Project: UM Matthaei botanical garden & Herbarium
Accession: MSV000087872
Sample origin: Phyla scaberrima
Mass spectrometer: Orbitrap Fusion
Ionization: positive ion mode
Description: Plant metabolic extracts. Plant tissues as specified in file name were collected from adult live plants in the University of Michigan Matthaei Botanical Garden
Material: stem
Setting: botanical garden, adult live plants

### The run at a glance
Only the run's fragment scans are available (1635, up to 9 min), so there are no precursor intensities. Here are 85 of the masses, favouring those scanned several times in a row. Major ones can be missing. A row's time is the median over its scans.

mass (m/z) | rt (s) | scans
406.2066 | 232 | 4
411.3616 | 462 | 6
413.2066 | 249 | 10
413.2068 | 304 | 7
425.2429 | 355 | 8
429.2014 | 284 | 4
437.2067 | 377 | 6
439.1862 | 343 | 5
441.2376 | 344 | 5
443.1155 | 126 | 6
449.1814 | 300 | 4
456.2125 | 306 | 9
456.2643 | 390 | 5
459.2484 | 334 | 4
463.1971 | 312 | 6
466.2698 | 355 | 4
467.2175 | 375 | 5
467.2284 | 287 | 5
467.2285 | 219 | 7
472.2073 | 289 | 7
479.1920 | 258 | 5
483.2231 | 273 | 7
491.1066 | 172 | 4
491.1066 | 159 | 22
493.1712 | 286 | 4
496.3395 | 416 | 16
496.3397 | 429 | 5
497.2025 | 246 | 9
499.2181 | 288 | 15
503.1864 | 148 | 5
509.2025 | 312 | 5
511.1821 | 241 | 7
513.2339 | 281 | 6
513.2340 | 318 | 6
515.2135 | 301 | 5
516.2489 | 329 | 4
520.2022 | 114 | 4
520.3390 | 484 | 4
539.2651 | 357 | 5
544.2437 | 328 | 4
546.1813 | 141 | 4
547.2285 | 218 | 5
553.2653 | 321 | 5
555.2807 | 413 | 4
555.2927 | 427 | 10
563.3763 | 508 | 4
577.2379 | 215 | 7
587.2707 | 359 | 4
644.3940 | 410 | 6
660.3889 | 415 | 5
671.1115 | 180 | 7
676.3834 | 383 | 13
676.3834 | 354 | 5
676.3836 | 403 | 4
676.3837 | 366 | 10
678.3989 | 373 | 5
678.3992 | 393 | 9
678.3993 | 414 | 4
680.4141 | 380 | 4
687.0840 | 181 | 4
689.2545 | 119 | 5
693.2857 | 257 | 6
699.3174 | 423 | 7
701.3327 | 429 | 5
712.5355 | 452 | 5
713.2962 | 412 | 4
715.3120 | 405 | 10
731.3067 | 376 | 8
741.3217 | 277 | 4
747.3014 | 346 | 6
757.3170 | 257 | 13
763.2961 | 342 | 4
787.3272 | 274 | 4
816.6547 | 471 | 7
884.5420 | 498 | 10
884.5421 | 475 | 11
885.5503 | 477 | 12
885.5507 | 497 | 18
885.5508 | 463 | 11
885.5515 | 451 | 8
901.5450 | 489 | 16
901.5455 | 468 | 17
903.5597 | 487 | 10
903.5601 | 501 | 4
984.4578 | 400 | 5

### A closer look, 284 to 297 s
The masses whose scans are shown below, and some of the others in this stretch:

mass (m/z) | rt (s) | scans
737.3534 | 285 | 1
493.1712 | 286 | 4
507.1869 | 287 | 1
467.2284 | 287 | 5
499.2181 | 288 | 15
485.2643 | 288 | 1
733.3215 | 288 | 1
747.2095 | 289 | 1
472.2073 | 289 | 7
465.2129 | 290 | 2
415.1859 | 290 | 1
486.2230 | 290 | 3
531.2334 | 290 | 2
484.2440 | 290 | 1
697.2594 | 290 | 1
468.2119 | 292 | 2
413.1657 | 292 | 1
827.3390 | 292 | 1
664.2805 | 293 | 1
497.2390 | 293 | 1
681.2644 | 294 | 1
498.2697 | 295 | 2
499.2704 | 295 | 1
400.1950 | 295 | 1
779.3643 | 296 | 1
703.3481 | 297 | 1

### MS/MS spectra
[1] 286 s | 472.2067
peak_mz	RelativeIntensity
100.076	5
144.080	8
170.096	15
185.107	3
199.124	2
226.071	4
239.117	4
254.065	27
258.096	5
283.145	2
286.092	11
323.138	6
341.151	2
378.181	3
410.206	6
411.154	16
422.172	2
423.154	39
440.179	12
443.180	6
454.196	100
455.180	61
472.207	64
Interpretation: Ion C24H30N3O7+, likely [M+H]+ of C24H29N3O7; structure open. Confidence 0.98.
Fragment ions: 100.076 C5H10NO+ | 144.080 C10H10N+ | 170.096 C12H12N+ | 239.117 C15H15N2O+ | 254.065 C11H12NO6+ | 258.096 C11H16NO6+ | 286.092 C12H16NO7+ | 323.138 C19H19N2O3+ | 410.206 C23H28N3O4+ loss of CH2O3 | 411.154 C22H23N2O6+ loss of C2H7NO | 423.154 C23H23N2O6+ | 443.180 C23H27N2O7+ loss of CH3N | 454.196 C24H28N3O6+ loss of H2O | 455.180 C24H27N2O7+ loss of NH3 | 472.207 C24H30N3O7+ precursor

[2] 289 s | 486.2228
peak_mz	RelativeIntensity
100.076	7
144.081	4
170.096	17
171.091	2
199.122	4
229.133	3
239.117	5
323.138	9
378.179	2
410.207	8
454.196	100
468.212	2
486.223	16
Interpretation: Ion C25H32N3O7+, likely [M+H]+ of C25H31N3O7; structure open. Confidence 0.97.
Fragment ions: 100.076 C5H10NO+ | 170.096 C12H12N+ | 239.117 C15H15N2O+ | 323.138 C19H19N2O3+ | 410.207 C23H28N3O4+ loss of C2H4O3 | 454.196 C24H28N3O6+ loss of CH4O | 486.223 C25H32N3O7+ precursor

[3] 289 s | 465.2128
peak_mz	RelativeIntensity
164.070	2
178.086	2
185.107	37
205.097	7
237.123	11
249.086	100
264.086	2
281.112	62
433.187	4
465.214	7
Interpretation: Tentative composition C25H29N4O5+. Confidence 0.72.
Fragment ions: 185.107 C12H13N2+ | 205.097 C11H13N2O2+ | 237.123 C12H17N2O3+ | 249.086 C12H13N2O4+ | 281.112 C13H17N2O5+ | 465.214 C25H29N4O5+ precursor

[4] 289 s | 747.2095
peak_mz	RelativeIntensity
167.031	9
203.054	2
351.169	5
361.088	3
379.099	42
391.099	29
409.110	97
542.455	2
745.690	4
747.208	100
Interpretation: Tentatively Arillanin A, COc1cc(C=CC(=O)OC2C(O)C(CO)OC2(CO)OC2OC(COC(=O)C=Cc3cc(OC)c(O)c(OC)c3)C(O)C(O)C2O)ccc1O or a related isomer (C33H40O18, [M+Na]+). Confidence 0.52. Likely class: Cinnamic acids and derivatives.
Fragment ions: 167.031 C6H8NaO4+ | 379.099 C16H20NaO9+ | 391.099 C17H20NaO9+ | 409.110 C17H22NaO10+ | 747.208 C33H40NaO18+ precursor
Chance of each structure for C33H40O18 [M+Na]+: Arillanin A, COc1cc(C=CC(=O)OC2C(O)C(CO)OC2(CO)OC2OC(COC(=O)C=Cc3cc(OC)c(O)c(OC)c3)C(O)C(O)C2O)ccc1O (0.27) | COc1cc(C=CC(=O)OCC2OC(OC3(CO)OC(CO)C(O)C3OC(=O)C=Cc3cc(OC)c(O)c(OC)c3)C(O)C(O)C2O)ccc1O (0.13) | COc1cc(C=CC(=O)OCC2OC(CO)(OC3OC(CO)C(O)C(OC(=O)C=Cc4cc(OC)c(O)c(OC)c4)C3O)C(O)C2O)ccc1O (0.06) | COc1cc(C=CC(=O)OC2C(O)C(CO)OC(OC3(CO)OC(COC(=O)C=Cc4cc(OC)c(O)c(OC)c4)C(O)C3O)C2O)ccc1O (0.05) | something else (0.49)

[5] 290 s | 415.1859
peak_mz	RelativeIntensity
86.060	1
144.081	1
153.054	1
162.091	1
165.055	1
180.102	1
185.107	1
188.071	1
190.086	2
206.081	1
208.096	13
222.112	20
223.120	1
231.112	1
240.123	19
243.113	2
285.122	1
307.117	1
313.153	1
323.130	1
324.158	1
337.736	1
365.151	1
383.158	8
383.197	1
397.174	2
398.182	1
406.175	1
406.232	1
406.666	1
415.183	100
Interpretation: The ion is C22H27N2O6+. Confidence 1.00.
Fragment ions: 86.060 C4H8NO+ | 144.081 C10H10N+ | 153.054 C8H9O3+ | 180.102 C10H14NO2+ | 185.107 C12H13N2+ | 188.071 C11H10NO2+ | 190.086 C11H12NO2+ | 208.096 C11H14NO3+ | 222.112 C12H16NO3+ | 240.123 C12H18NO4+ | 243.113 C14H15N2O2+ | 307.117 C16H19O6+ | 313.153 C18H21N2O3+ | 324.158 C20H22NO3+ loss of C2H5NO3 | 415.183 C22H27N2O6+ precursor

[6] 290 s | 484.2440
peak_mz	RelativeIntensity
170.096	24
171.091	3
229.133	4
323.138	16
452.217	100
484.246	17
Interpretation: Ion C26H34N3O6+, likely [M+H]+ of C26H33N3O6; structure open. Confidence 0.93.
Fragment ions: 170.096 C12H12N+ | 323.138 C19H19N2O3+ | 452.217 C25H30N3O5+ loss of CH4O | 484.246 C26H34N3O6+ precursor

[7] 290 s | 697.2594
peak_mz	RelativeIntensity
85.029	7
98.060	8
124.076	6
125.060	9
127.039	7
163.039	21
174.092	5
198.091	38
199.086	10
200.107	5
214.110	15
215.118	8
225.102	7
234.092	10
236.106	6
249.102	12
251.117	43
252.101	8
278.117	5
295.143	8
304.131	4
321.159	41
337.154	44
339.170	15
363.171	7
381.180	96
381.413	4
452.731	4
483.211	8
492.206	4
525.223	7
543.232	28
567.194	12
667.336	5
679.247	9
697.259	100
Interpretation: Tentative composition C35H41N2O13+. Confidence 0.63.
Fragment ions: 85.029 C4H5O2+ | 98.060 C5H8NO+ | 124.076 C7H10NO+ | 125.060 C7H9O2+ | 127.039 C6H7O3+ | 163.039 C9H7O3+ | 198.091 C13H12NO+ | 199.086 C12H11N2O+ | 200.107 C13H14NO+ | 214.110 C13H14N2O+• | 215.118 C13H15N2O+ | 225.102 C14H13N2O+ | 234.092 C16H12NO+ | 236.106 C16H14NO+ | 249.102 C16H13N2O+ | 251.117 C16H15N2O+ | 252.101 C16H14NO2+ | 278.117 C18H16NO2+ | 295.143 C18H19N2O2+ | 321.159 C20H21N2O2+ | 337.154 C20H21N2O3+ | 339.170 C20H23N2O3+ | 381.180 C22H25N2O4+ | 483.211 C26H31N2O7+ | 492.206 C21H34NO12+ | 525.223 C28H33N2O8+ | 543.232 C28H35N2O9+ | 567.194 C26H33NO13+• | 679.247 C35H39N2O12+ loss of H2O | 697.259 C35H41N2O13+ precursor

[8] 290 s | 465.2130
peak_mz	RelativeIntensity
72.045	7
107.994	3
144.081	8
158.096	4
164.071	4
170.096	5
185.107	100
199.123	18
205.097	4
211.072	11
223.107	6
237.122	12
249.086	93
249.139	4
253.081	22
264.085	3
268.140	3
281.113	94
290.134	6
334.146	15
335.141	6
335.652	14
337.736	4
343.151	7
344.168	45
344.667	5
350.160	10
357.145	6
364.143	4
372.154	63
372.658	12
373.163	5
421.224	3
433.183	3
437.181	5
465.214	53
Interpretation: Tentative composition C25H29N4O5+. A better scan would help confirm this. Confidence 0.78.
Fragment ions: 72.045 C3H6NO+ | 144.081 C10H10N+ | 158.096 C11H12N+ | 170.096 C12H12N+ | 185.107 C12H13N2+ | 199.123 C13H15N2+ | 211.072 C9H11N2O4+ | 223.107 C11H15N2O3+ | 249.086 C12H13N2O4+ | 253.081 C11H13N2O5+ | 281.113 C13H17N2O5+ | 334.146 C24H18N2+• | 372.154 C19H22N3O5+ loss of C6H7N | 437.181 C23H25N4O5+ loss of C2H4 | 465.214 C25H29N4O5+ precursor

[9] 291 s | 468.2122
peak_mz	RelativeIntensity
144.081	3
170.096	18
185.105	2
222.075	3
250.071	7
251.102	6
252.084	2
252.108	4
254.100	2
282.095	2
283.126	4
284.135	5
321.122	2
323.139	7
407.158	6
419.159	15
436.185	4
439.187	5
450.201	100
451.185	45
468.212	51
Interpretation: Tentative composition C25H30N3O6+. Confidence 0.81.
Fragment ions: 170.096 C12H12N+ | 250.071 C12H12NO5+ | 251.102 C12H15N2O4+ | 323.139 C19H19N2O3+ | 419.159 C24H23N2O5+ | 439.187 C24H27N2O6+ loss of CH3N | 450.201 C25H28N3O5+ loss of H2O | 451.185 C25H27N2O6+ loss of NH3 | 468.212 C25H30N3O6+ precursor

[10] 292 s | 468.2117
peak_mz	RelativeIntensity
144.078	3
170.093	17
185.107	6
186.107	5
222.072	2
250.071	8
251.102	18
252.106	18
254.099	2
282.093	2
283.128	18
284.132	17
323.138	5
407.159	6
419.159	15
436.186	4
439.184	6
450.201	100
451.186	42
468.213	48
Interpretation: Tentative composition C25H30N3O6+. Confidence 0.81.
Fragment ions: 185.107 C12H13N2+ | 250.071 C12H12NO5+ | 251.102 C12H15N2O4+ | 283.128 C13H19N2O5+ | 323.138 C19H19N2O3+ | 407.159 C23H23N2O5+ loss of C2H7NO | 419.159 C24H23N2O5+ | 450.201 C25H28N3O5+ loss of H2O | 451.186 C25H27N2O6+ loss of NH3 | 468.213 C25H30N3O6+ precursor

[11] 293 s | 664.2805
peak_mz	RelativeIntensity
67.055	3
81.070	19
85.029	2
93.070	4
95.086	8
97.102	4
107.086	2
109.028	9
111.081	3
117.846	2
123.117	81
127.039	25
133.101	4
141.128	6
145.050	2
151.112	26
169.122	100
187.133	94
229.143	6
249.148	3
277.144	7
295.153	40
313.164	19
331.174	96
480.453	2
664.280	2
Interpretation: Ion C29H46NO16+; neutral C29H42O16, RDBE 9; structure open.
Fragment ions: 81.070 C6H9+ | 93.070 C7H9+ | 95.086 C7H11+ | 109.028 C6H5O2+ | 123.117 C9H15+ | 127.039 C6H7O3+ | 141.128 C9H17O+ | 151.112 C10H15O+ | 169.122 C10H17O2+ | 187.133 C10H19O3+ | 229.143 C12H21O4+ | 277.144 C16H21O4+ | 295.153 C16H23O5+ | 313.164 C16H25O6+ | 331.174 C16H27O7+ | 664.280 C29H46NO16+ precursor

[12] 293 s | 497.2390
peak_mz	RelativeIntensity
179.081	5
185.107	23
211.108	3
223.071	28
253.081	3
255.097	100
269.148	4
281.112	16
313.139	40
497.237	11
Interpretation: Tentative composition C25H37O10+. A better scan would help confirm this. Some main peaks are unassigned, so the spectrum may be mixed.

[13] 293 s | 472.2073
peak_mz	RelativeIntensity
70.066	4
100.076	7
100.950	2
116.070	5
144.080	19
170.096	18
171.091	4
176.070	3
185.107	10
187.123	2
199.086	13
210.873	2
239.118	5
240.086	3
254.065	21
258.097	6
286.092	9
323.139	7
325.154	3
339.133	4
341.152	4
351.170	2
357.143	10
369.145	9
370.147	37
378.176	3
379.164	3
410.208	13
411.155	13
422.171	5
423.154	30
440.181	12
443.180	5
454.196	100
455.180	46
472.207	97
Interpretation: Ion C24H30N3O7+, likely [M+H]+ of C24H29N3O7; structure open. Confidence 0.96.
Fragment ions: 100.076 C5H10NO+ | 116.070 C5H10NO2+ | 144.080 C10H10N+ | 170.096 C12H12N+ | 185.107 C12H13N2+ | 199.086 C12H11N2O+ | 239.118 C15H15N2O+ | 254.065 C11H12NO6+ | 258.097 C11H16NO6+ | 286.092 C12H16NO7+ | 323.139 C19H19N2O3+ | 339.133 C19H19N2O4+ | 357.143 C19H21N2O5+ | 369.145 C20H21N2O5+ | 410.208 C23H28N3O4+ loss of CH2O3 | 411.155 C22H23N2O6+ loss of C2H7NO | 422.171 C23H24N3O5+ | 423.154 C23H23N2O6+ | 440.181 C23H26N3O6+ loss of CH4O | 443.180 C23H27N2O7+ loss of CH3N | 454.196 C24H28N3O6+ loss of H2O | 455.180 C24H27N2O7+ loss of NH3 | 472.207 C24H30N3O7+ precursor

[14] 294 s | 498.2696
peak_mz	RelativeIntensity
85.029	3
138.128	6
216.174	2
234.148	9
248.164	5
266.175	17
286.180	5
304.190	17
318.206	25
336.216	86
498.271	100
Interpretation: Ion C25H40NO9+, likely [M+H]+ of C25H39NO9; structure open. Confidence 0.92.
Fragment ions: 138.128 C9H16N+ | 234.148 C14H20NO2+ | 248.164 C15H22NO2+ | 266.175 C15H24NO3+ | 286.180 C18H24NO2+ | 304.190 C18H26NO3+ | 318.206 C19H28NO3+ | 336.216 C19H30NO4+ | 498.271 C25H40NO9+ precursor
Chance of each structure for C25H39NO9 [M+H]+: C=CC1C(OC2OC(CO)C(O)C(O)C2O)OC=C(C(=O)OC)C1CC1NCCC2CCCCC21 (in silico) (0.18) | something else (0.82)

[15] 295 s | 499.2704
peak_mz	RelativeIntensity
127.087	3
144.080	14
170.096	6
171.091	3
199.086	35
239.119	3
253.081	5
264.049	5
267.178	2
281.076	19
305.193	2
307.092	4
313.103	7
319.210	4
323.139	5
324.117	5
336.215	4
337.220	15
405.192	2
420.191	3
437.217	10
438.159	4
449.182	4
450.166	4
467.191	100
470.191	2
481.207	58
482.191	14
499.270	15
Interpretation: By mass alone: 170.096 C12H12N+, 144.080 C10H10N+.

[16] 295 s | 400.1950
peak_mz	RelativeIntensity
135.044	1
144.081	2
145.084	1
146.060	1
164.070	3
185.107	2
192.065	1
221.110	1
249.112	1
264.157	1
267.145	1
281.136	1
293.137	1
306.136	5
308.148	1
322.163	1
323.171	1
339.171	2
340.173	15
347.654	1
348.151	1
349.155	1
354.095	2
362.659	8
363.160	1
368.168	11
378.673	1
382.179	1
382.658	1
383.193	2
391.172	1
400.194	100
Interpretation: Precursor loses CH4O to 368.168, C2H4O2 to 340.173. By mass alone: 144.081 C10H10N+.

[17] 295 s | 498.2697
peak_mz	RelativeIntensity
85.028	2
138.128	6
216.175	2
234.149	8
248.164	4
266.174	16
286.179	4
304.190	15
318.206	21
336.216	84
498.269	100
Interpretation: Ion C25H40NO9+, likely [M+H]+ of C25H39NO9; structure open. Confidence 0.92.
Fragment ions: 138.128 C9H16N+ | 234.149 C14H20NO2+ | 248.164 C15H22NO2+ | 266.174 C15H24NO3+ | 286.179 C18H24NO2+ | 304.190 C18H26NO3+ | 318.206 C19H28NO3+ | 336.216 C19H30NO4+ | 498.269 C25H40NO9+ precursor
Chance of each structure for C25H39NO9 [M+H]+: C=CC1C(OC2OC(CO)C(O)C(O)C2O)OC=C(C(=O)OC)C1CC1NCCC2CCCCC21 (in silico) (0.18) | something else (0.82)

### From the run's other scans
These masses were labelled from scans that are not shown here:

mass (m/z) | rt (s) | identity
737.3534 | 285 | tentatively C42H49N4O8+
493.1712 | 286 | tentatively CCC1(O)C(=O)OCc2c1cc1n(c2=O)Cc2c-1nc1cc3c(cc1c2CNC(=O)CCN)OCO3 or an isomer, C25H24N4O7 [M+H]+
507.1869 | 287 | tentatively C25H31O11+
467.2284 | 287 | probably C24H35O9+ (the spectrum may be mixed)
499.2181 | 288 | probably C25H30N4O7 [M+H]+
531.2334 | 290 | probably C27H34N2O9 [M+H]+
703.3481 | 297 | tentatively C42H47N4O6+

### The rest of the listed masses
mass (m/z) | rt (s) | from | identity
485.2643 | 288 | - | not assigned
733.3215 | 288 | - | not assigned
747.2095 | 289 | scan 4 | tentatively Arillanin A or an isomer, C33H40O18 [M+Na]+
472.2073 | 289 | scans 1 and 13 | probably C24H29N3O7 [M+H]+
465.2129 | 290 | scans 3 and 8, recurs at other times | tentatively C25H29N4O5+ (perhaps background, or a peak's tail)
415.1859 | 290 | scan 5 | C22H27N2O6+
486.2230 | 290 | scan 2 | probably C25H31N3O7 [M+H]+
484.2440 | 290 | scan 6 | probably C26H33N3O6 [M+H]+
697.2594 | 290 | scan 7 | tentatively C35H41N2O13+
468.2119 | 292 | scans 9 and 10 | tentatively C25H30N3O6+
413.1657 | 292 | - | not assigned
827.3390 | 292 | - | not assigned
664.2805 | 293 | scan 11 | C29H46NO16+
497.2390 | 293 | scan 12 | tentatively C25H37O10+ (the spectrum may be mixed)
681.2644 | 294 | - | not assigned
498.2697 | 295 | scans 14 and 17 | probably C25H39NO9 [M+H]+
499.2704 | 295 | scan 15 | not assigned
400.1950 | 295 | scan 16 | not assigned
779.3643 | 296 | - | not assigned